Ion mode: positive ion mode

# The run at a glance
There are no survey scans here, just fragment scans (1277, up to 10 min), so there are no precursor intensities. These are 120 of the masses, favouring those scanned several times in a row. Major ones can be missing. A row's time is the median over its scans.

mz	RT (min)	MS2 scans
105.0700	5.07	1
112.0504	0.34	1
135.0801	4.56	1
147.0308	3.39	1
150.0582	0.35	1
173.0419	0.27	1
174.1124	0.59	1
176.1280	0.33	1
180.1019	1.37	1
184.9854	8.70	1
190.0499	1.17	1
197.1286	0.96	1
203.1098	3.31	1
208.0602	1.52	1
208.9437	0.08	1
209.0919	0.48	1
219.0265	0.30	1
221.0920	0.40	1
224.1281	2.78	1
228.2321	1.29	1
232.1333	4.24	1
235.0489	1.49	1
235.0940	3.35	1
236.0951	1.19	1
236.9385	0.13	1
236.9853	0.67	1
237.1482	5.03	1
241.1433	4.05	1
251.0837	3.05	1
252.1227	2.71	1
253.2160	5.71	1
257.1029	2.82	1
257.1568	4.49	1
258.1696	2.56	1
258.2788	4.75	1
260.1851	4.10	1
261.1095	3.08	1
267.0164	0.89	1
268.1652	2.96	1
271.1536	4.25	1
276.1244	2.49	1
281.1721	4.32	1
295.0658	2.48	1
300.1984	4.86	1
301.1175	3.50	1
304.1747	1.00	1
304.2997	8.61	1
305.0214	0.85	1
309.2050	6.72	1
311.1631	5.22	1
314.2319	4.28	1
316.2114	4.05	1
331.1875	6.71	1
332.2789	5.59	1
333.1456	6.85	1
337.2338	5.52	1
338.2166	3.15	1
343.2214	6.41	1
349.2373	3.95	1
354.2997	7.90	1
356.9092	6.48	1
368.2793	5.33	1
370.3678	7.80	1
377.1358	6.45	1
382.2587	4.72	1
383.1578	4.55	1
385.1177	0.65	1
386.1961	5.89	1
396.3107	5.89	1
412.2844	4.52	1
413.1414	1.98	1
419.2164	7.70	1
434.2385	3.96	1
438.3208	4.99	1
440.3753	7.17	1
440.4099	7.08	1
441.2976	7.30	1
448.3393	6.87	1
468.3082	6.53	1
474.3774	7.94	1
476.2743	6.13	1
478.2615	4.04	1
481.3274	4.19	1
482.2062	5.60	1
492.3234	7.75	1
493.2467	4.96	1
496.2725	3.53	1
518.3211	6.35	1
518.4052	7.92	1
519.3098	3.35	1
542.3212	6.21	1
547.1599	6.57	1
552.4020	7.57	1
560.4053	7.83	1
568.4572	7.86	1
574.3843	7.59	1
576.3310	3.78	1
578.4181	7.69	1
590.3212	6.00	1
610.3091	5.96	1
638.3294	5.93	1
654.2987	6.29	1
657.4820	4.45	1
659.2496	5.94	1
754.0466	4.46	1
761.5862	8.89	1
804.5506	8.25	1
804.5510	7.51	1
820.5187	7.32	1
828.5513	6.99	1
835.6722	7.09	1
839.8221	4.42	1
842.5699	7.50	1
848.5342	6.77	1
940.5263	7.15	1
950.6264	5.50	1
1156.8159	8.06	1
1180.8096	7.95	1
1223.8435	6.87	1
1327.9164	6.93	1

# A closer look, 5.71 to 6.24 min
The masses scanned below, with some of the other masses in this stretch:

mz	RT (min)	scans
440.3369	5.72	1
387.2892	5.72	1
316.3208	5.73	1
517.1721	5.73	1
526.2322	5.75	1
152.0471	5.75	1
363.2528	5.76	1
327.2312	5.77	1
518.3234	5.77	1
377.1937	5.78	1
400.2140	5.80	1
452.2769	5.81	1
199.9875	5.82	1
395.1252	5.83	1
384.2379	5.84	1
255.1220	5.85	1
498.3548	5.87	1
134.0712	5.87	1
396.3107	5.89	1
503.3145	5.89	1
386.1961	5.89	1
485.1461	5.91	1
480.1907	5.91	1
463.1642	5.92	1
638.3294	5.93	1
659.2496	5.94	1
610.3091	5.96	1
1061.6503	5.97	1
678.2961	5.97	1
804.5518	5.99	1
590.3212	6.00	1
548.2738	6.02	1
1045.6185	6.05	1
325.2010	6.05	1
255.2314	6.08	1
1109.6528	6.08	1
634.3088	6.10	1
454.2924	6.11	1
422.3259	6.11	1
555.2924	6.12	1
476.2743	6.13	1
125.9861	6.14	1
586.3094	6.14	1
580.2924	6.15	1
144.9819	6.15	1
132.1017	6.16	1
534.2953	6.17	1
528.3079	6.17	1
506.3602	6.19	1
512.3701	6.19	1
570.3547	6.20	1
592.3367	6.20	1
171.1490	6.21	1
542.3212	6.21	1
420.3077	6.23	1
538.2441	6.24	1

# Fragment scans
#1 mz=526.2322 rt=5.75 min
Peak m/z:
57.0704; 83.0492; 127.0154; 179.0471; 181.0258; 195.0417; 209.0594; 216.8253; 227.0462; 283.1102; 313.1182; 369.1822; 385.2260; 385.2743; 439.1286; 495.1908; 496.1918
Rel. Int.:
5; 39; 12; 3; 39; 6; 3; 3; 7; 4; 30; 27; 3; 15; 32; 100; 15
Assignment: Neutral losses: CH5N to 495.1908. Fragments with one fitting formula: 83.0492 C5H7O+. No formula scored well. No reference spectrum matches.

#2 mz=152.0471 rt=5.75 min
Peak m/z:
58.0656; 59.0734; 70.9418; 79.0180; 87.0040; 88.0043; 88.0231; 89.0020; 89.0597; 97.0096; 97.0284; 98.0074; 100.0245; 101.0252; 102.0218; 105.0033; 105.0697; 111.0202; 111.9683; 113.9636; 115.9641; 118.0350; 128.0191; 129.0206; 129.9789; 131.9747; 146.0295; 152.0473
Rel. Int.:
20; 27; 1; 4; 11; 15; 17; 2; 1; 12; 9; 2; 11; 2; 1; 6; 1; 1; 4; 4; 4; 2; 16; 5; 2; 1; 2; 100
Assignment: Ion formula C6H11KNO+; adduct and structure open. This ion alone may not settle the call.

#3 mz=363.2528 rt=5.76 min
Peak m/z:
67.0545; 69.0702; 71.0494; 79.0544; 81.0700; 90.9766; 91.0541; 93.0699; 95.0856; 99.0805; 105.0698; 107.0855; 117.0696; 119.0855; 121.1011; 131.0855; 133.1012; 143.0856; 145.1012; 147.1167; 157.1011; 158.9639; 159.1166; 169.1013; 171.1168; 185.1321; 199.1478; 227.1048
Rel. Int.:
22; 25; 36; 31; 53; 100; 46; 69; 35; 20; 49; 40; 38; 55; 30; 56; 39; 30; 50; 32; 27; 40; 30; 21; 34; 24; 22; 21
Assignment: C22H35O4+; most likely C22H34O4 as [M+H]+. No structure assigned. Estimated probability 0.73.
Peak formulas, by exact mass: m/z 67.0545 C5H7+ | m/z 69.0702 C5H9+ | m/z 71.0494 C4H7O+ | m/z 79.0544 C6H7+ | m/z 81.0700 C6H9+ | m/z 91.0541 C7H7+ | m/z 93.0699 C7H9+ | m/z 95.0856 C7H11+ | m/z 99.0805 C6H11O+ | m/z 105.0698 C8H9+ | m/z 107.0855 C8H11+ | m/z 117.0696 C9H9+ | m/z 119.0855 C9H11+ | m/z 121.1011 C9H13+ | m/z 131.0855 C10H11+ | m/z 133.1012 C10H13+ | m/z 143.0856 C11H11+ | m/z 145.1012 C11H13+ | m/z 147.1167 C11H15+ | m/z 157.1011 C12H13+ | m/z 159.1166 C12H15+ | m/z 169.1013 C13H13+ | m/z 171.1168 C13H15+ | m/z 185.1321 C14H17+ | m/z 199.1478 C15H19+

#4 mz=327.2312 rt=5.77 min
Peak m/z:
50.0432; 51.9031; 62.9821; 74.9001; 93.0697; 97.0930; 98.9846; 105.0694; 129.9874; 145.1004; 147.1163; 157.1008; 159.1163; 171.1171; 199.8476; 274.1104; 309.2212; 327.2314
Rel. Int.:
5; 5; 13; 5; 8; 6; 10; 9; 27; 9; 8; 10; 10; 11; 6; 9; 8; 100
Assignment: Comes out with scan 3, and the two masses fit one molecule, C22H34O4, as [M+H]+ there and [M+H-2H2O]+ here. That would make the ion C22H31O2+.

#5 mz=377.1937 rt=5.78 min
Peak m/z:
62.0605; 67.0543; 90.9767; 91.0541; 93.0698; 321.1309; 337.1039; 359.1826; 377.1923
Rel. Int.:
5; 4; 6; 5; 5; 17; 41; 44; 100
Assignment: Ion formula probably C19H30NaO6+. A better scan would help confirm this. Estimated probability 0.80.
Peak formulas, by exact mass: m/z 67.0543 C5H7+ | m/z 91.0541 C7H7+ | m/z 93.0698 C7H9+ | m/z 321.1309 C15H22NaO6+ (loss of C4H8) | m/z 359.1826 C19H28NaO5+ (loss of H2O) | m/z 377.1923 C19H30NaO6+ precursor

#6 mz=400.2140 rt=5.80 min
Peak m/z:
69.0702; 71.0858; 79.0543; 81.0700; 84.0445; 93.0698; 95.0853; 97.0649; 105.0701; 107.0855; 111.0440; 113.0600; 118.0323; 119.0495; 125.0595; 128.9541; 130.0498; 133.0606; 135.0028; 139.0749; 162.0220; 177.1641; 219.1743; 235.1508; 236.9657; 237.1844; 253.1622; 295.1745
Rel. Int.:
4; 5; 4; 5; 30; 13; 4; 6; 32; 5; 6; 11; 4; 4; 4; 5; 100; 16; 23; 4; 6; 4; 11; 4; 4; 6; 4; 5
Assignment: Fragments with one fitting formula: 130.0498 C5H8NO3+, 113.0600 C6H9O2+, 111.0440 C6H7O2+, 105.0701 C8H9+, 97.0649 C6H9O+, 93.0698 C7H9+, 84.0445 C4H6NO+, 81.0700 C6H9+, 71.0858 C5H11+. Commonly read as 84.0445 (glutamate or glutamine fragment), though other structures fit. No formula scored well. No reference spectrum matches.

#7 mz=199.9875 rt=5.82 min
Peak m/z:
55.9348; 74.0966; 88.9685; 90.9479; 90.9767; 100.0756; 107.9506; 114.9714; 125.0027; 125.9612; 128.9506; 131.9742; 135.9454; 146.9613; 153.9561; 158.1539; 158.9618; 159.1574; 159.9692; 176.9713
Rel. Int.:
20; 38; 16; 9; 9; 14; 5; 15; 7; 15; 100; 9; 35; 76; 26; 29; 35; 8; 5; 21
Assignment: Reads as inorganic or metal-containing ion. Estimated probability 0.80.

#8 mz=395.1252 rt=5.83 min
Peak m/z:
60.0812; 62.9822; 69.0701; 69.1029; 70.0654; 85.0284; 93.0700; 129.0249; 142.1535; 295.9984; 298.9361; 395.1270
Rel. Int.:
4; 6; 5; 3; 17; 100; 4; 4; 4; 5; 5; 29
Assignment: Fragments with one fitting formula: 85.0284 C4H5O2+, 70.0654 C4H8N+, 69.0701 C5H9+. Commonly read as 85.0284 (the acylcarnitine marker), 70.0654 (proline immonium), though other structures fit. No formula scored well. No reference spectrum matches.

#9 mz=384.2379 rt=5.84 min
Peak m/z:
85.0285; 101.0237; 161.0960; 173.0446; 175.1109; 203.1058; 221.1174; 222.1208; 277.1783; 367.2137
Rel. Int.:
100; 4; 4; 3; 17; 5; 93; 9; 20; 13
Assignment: Ion formula probably C20H34NO6+. Estimated probability 0.72.
Peak formulas, by exact mass: m/z 85.0285 C4H5O2+ | m/z 161.0960 C11H13O+ | m/z 175.1109 C12H15O+ | m/z 203.1058 C13H15O2+ | m/z 221.1174 C13H17O3+

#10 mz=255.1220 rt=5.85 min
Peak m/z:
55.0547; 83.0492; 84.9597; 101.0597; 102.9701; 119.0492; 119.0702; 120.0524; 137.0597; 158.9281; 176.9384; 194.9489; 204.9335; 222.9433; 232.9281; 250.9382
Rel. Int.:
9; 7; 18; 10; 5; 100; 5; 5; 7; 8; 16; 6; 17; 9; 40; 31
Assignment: C13H19O5+; most likely C13H18O5 as [M+H]+. No structure assigned. Much of the strong signal is not assigned to this ion.

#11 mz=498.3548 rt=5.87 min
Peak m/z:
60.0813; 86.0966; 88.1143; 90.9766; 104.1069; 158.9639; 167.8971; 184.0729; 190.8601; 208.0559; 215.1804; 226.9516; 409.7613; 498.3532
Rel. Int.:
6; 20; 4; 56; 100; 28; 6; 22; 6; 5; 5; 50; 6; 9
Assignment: Ion formula probably C24H53NO7P+. Estimated probability 0.77.
Candidates for C24H52NO7P [M+H]+, with the chance of each: CCCCCCCCCCCCCCCCOOCC(O)COP(=O)([O-])OCC[N+](C)(C)C: 13% | 1-O-(1-hydroxyhexadecyl)-glycero-3-phosphocholine, CCCCCCCCCCCCCCCC(O)OCC(O)COP(=O)([O-])OCC[N+](C)(C)C: 12% | CCCCCCCCOC(COCCC(O)CCCCC)COP(=O)([O-])OCC[N+](C)(C)C (in silico): 3% | something else: 72%
Peak formulas, by exact mass: m/z 60.0813 C3H10N+ | m/z 86.0966 C5H12N+ | m/z 104.1069 C5H14NO+ | m/z 184.0729 C5H15NO4P+ | m/z 498.3532 C24H53NO7P+ precursor

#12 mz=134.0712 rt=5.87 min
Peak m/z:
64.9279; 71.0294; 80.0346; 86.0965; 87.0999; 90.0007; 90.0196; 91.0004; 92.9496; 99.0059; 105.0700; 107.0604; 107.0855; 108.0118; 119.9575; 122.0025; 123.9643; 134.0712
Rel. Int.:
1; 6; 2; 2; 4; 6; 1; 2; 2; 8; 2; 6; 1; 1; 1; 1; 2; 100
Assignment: Ion formula C7H8N3+; adduct and structure open. A better scan would help confirm this.

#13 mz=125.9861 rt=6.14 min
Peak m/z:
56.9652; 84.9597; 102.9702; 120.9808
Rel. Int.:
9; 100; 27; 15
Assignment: Likely calcium adduct ion: CaC3H4NO2+. Estimated probability 0.65.

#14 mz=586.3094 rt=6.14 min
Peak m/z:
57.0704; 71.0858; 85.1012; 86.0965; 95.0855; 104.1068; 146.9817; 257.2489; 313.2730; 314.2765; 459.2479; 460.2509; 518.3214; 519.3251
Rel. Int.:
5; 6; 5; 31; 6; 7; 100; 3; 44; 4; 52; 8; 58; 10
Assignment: Fragments with one fitting formula: 104.1068 C5H14NO+, 95.0855 C7H11+, 86.0965 C5H12N+, 85.1012 C6H13+, 71.0858 C5H11+, 57.0704 C4H9+. Commonly read as 86.0965 (leucine or isoleucine immonium), though other structures fit. No formula scored well. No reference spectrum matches.

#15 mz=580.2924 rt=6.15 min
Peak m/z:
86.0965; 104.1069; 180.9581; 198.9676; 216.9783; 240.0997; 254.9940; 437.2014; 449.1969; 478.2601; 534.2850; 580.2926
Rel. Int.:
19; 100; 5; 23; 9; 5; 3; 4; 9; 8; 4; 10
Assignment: Fragments with one fitting formula: 104.1069 C5H14NO+, 86.0965 C5H12N+. Commonly read as 104.1069 (choline), though other structures fit. No formula scored well. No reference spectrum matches.

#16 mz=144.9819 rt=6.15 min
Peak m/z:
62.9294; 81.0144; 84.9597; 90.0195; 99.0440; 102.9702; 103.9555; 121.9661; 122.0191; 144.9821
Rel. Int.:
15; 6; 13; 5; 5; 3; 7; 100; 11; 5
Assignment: Reads as inorganic or metal-containing ion. Estimated probability 0.80.

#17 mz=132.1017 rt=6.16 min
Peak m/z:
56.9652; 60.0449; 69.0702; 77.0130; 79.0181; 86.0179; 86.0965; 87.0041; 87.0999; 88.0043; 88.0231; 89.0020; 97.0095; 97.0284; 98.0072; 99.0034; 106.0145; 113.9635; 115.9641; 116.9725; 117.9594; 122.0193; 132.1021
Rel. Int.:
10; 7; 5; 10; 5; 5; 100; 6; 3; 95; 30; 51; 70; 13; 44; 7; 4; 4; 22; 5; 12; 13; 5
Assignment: Tentatively Leucine, CC(C)CC(N)C(=O)O or a related isomer (C6H13NO2, [M+H]+). Much of the strong signal is not assigned to this ion.

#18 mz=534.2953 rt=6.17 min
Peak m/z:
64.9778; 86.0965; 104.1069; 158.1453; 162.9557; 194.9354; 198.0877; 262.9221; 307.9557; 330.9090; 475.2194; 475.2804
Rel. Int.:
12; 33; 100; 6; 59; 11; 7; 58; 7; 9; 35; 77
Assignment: A weak lead: LPC 16:0, C24H50NO7P, [M+K]+. Estimated probability 0.63.
Peak formulas, by exact mass: m/z 86.0965 C5H12N+ | m/z 104.1069 C5H14NO+ | m/z 162.9557 C2H5KO4P+

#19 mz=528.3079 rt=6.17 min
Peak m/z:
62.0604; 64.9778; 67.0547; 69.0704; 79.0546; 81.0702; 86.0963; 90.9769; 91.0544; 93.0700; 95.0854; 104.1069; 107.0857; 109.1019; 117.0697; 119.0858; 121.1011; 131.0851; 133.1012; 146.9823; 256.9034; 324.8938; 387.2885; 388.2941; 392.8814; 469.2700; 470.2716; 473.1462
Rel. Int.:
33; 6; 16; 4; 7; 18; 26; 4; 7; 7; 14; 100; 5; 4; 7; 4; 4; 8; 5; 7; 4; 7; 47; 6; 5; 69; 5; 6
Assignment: A weak lead: LPE 22:5, C27H46NO7P, [M+H]+. Estimated probability 0.62.
Peak formulas, by exact mass: m/z 62.0604 C2H8NO+ | m/z 67.0547 C5H7+ | m/z 69.0704 C5H9+ | m/z 79.0546 C6H7+ | m/z 81.0702 C6H9+ | m/z 86.0963 C5H12N+ | m/z 91.0544 C7H7+ | m/z 93.0700 C7H9+ | m/z 95.0854 C7H11+ | m/z 104.1069 C5H14NO+ | m/z 107.0857 C8H11+ | m/z 117.0697 C9H9+ | m/z 119.0858 C9H11+ | m/z 131.0851 C10H11+ | m/z 133.1012 C10H13+ | m/z 387.2885 C25H39O3+ | m/z 469.2700 C25H42O6P+ (loss of C2H5NO)

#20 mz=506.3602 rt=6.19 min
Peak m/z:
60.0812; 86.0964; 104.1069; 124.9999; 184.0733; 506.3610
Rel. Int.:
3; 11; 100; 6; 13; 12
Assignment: Likely the lipid LPC O-18:2 (C26H52NO6P, [M+H]+). Estimated probability 0.78.
Peak formulas, by exact mass: m/z 86.0964 C5H12N+ | m/z 104.1069 C5H14NO+ | m/z 124.9999 C2H6O4P+ | m/z 184.0733 C5H15NO4P+ | m/z 506.3610 C26H53NO6P+ precursor

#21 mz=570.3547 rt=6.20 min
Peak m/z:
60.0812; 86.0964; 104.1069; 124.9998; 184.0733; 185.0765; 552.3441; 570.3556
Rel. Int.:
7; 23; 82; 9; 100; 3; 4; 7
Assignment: Ion formula C30H53NO7P+; adduct and structure open. Estimated probability 1.00. Likely class: Glycerophospholipids.
Peak formulas, by exact mass: m/z 60.0812 C3H10N+ | m/z 86.0964 C5H12N+ | m/z 104.1069 C5H14NO+ | m/z 124.9998 C2H6O4P+ | m/z 184.0733 C5H15NO4P+ | m/z 570.3556 C30H53NO7P+ precursor

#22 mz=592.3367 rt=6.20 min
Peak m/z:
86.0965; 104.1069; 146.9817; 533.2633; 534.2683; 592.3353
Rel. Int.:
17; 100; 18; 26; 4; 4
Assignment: A weak lead: LPC 22:5, C30H52NO7P, [M+Na]+. Estimated probability 0.57.
Peak formulas, by exact mass: m/z 86.0965 C5H12N+ | m/z 104.1069 C5H14NO+ | m/z 146.9817 C2H5NaO4P+ | m/z 533.2633 C27H43NaO7P+ (loss of C3H9N) | m/z 592.3353 C30H52NNaO7P+ precursor

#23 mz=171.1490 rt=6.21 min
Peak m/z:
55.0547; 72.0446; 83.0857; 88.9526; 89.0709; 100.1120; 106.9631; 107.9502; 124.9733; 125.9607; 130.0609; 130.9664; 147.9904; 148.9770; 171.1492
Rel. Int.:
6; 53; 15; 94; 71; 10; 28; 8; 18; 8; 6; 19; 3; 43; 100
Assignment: C9H19N2O+; most likely C9H18N2O as [M+H]+. No structure assigned.

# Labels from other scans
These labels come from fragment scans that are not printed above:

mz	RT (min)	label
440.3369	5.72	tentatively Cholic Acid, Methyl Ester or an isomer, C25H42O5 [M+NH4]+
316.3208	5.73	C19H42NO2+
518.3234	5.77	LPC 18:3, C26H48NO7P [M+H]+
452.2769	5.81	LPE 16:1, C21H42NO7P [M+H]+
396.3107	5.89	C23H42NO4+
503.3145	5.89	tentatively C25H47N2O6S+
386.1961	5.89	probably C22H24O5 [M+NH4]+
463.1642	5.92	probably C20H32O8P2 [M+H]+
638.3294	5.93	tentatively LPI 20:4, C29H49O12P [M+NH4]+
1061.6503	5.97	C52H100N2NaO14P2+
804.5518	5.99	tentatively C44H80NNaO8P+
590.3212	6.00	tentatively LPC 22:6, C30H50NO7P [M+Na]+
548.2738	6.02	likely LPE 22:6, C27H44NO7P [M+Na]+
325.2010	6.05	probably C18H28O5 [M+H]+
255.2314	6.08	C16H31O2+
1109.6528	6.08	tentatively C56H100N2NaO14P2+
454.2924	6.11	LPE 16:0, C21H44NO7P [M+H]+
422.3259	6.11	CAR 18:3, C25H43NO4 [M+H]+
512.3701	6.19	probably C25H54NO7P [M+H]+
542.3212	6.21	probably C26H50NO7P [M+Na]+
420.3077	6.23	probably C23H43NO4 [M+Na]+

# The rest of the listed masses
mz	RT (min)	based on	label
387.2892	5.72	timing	probably [M+H-2H2O]+ of the molecule that gives 440.3369 (tentatively Cholic Acid, Methyl Ester or an isomer)
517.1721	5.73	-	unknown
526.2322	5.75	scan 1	unknown
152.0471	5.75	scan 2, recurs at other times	probably C6H11KNO+ (perhaps background, or a peak's tail)
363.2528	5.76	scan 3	probably C22H34O4 [M+H]+
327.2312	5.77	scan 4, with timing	probably [M+H-2H2O]+ of the molecule that gives 363.2528 (C22H34O4)
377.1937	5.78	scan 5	tentatively C19H30NaO6+
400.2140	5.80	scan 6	unknown
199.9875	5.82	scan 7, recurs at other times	probably an inorganic or metal-containing ion (perhaps background, or a peak's tail)
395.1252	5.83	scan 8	unknown
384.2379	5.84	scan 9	tentatively C20H34NO6+
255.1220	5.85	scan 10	probably C13H18O5 [M+H]+ (the spectrum may be mixed)
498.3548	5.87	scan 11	tentatively C24H53NO7P+
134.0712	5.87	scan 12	probably C7H8N3+
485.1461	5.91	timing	probably [M+Na]+ of the molecule that gives 463.1642 (C20H32O8P2)
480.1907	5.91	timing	probably [M+NH4]+ of the molecule that gives 463.1642 (C20H32O8P2)
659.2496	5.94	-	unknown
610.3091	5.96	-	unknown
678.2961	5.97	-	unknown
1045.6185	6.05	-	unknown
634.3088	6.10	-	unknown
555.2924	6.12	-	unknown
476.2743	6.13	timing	probably [M+Na]+ of the molecule that gives 454.2924 (LPE 16:0)
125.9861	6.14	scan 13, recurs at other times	probably a calcium adduct ion (perhaps background, or a peak's tail)
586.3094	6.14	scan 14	unknown
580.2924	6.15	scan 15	unknown
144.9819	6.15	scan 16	probably an inorganic or metal-containing ion
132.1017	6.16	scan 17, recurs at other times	tentatively Leucine or an isomer, C6H13NO2 [M+H]+ (the spectrum may be mixed) (perhaps background, or a peak's tail)
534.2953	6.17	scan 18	tentatively LPC 16:0, C24H50NO7P [M+K]+
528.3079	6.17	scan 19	tentatively LPE 22:5, C27H46NO7P [M+H]+
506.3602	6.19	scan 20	likely LPC O-18:2, C26H52NO6P [M+H]+
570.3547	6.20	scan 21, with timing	probably [M+H]+ of the molecule that gives 592.3367 (tentatively LPC 22:5)
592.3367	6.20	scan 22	tentatively LPC 22:5, C30H52NO7P [M+Na]+
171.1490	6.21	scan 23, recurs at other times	probably C9H18N2O [M+H]+ (perhaps background, or a peak's tail)
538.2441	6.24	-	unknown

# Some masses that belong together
- At 5.72 min, 2 masses probably come from one molecule, tentatively Cholic Acid, Methyl Ester or an isomer (C25H42O5): 440.3369 [M+NH4]+ and 387.2892 [M+H-2H2O]+.
- At 5.76 min, 2 masses probably come from one molecule, C22H34O4: 363.2528 [M+H]+ and 327.2312 [M+H-2H2O]+.
- At 5.92 min, 3 masses probably come from one molecule, C20H32O8P2: 463.1642 [M+H]+, 485.1461 [M+Na]+ and 480.1907 [M+NH4]+.
- At 6.11 min, 2 masses probably come from one molecule, LPE 16:0 (C21H44NO7P): 454.2924 [M+H]+ and 476.2743 [M+Na]+.
- At 6.20 min, 2 masses probably come from one molecule, tentatively LPC 22:5 (C30H52NO7P): 592.3367 [M+Na]+ and 570.3547 [M+H]+.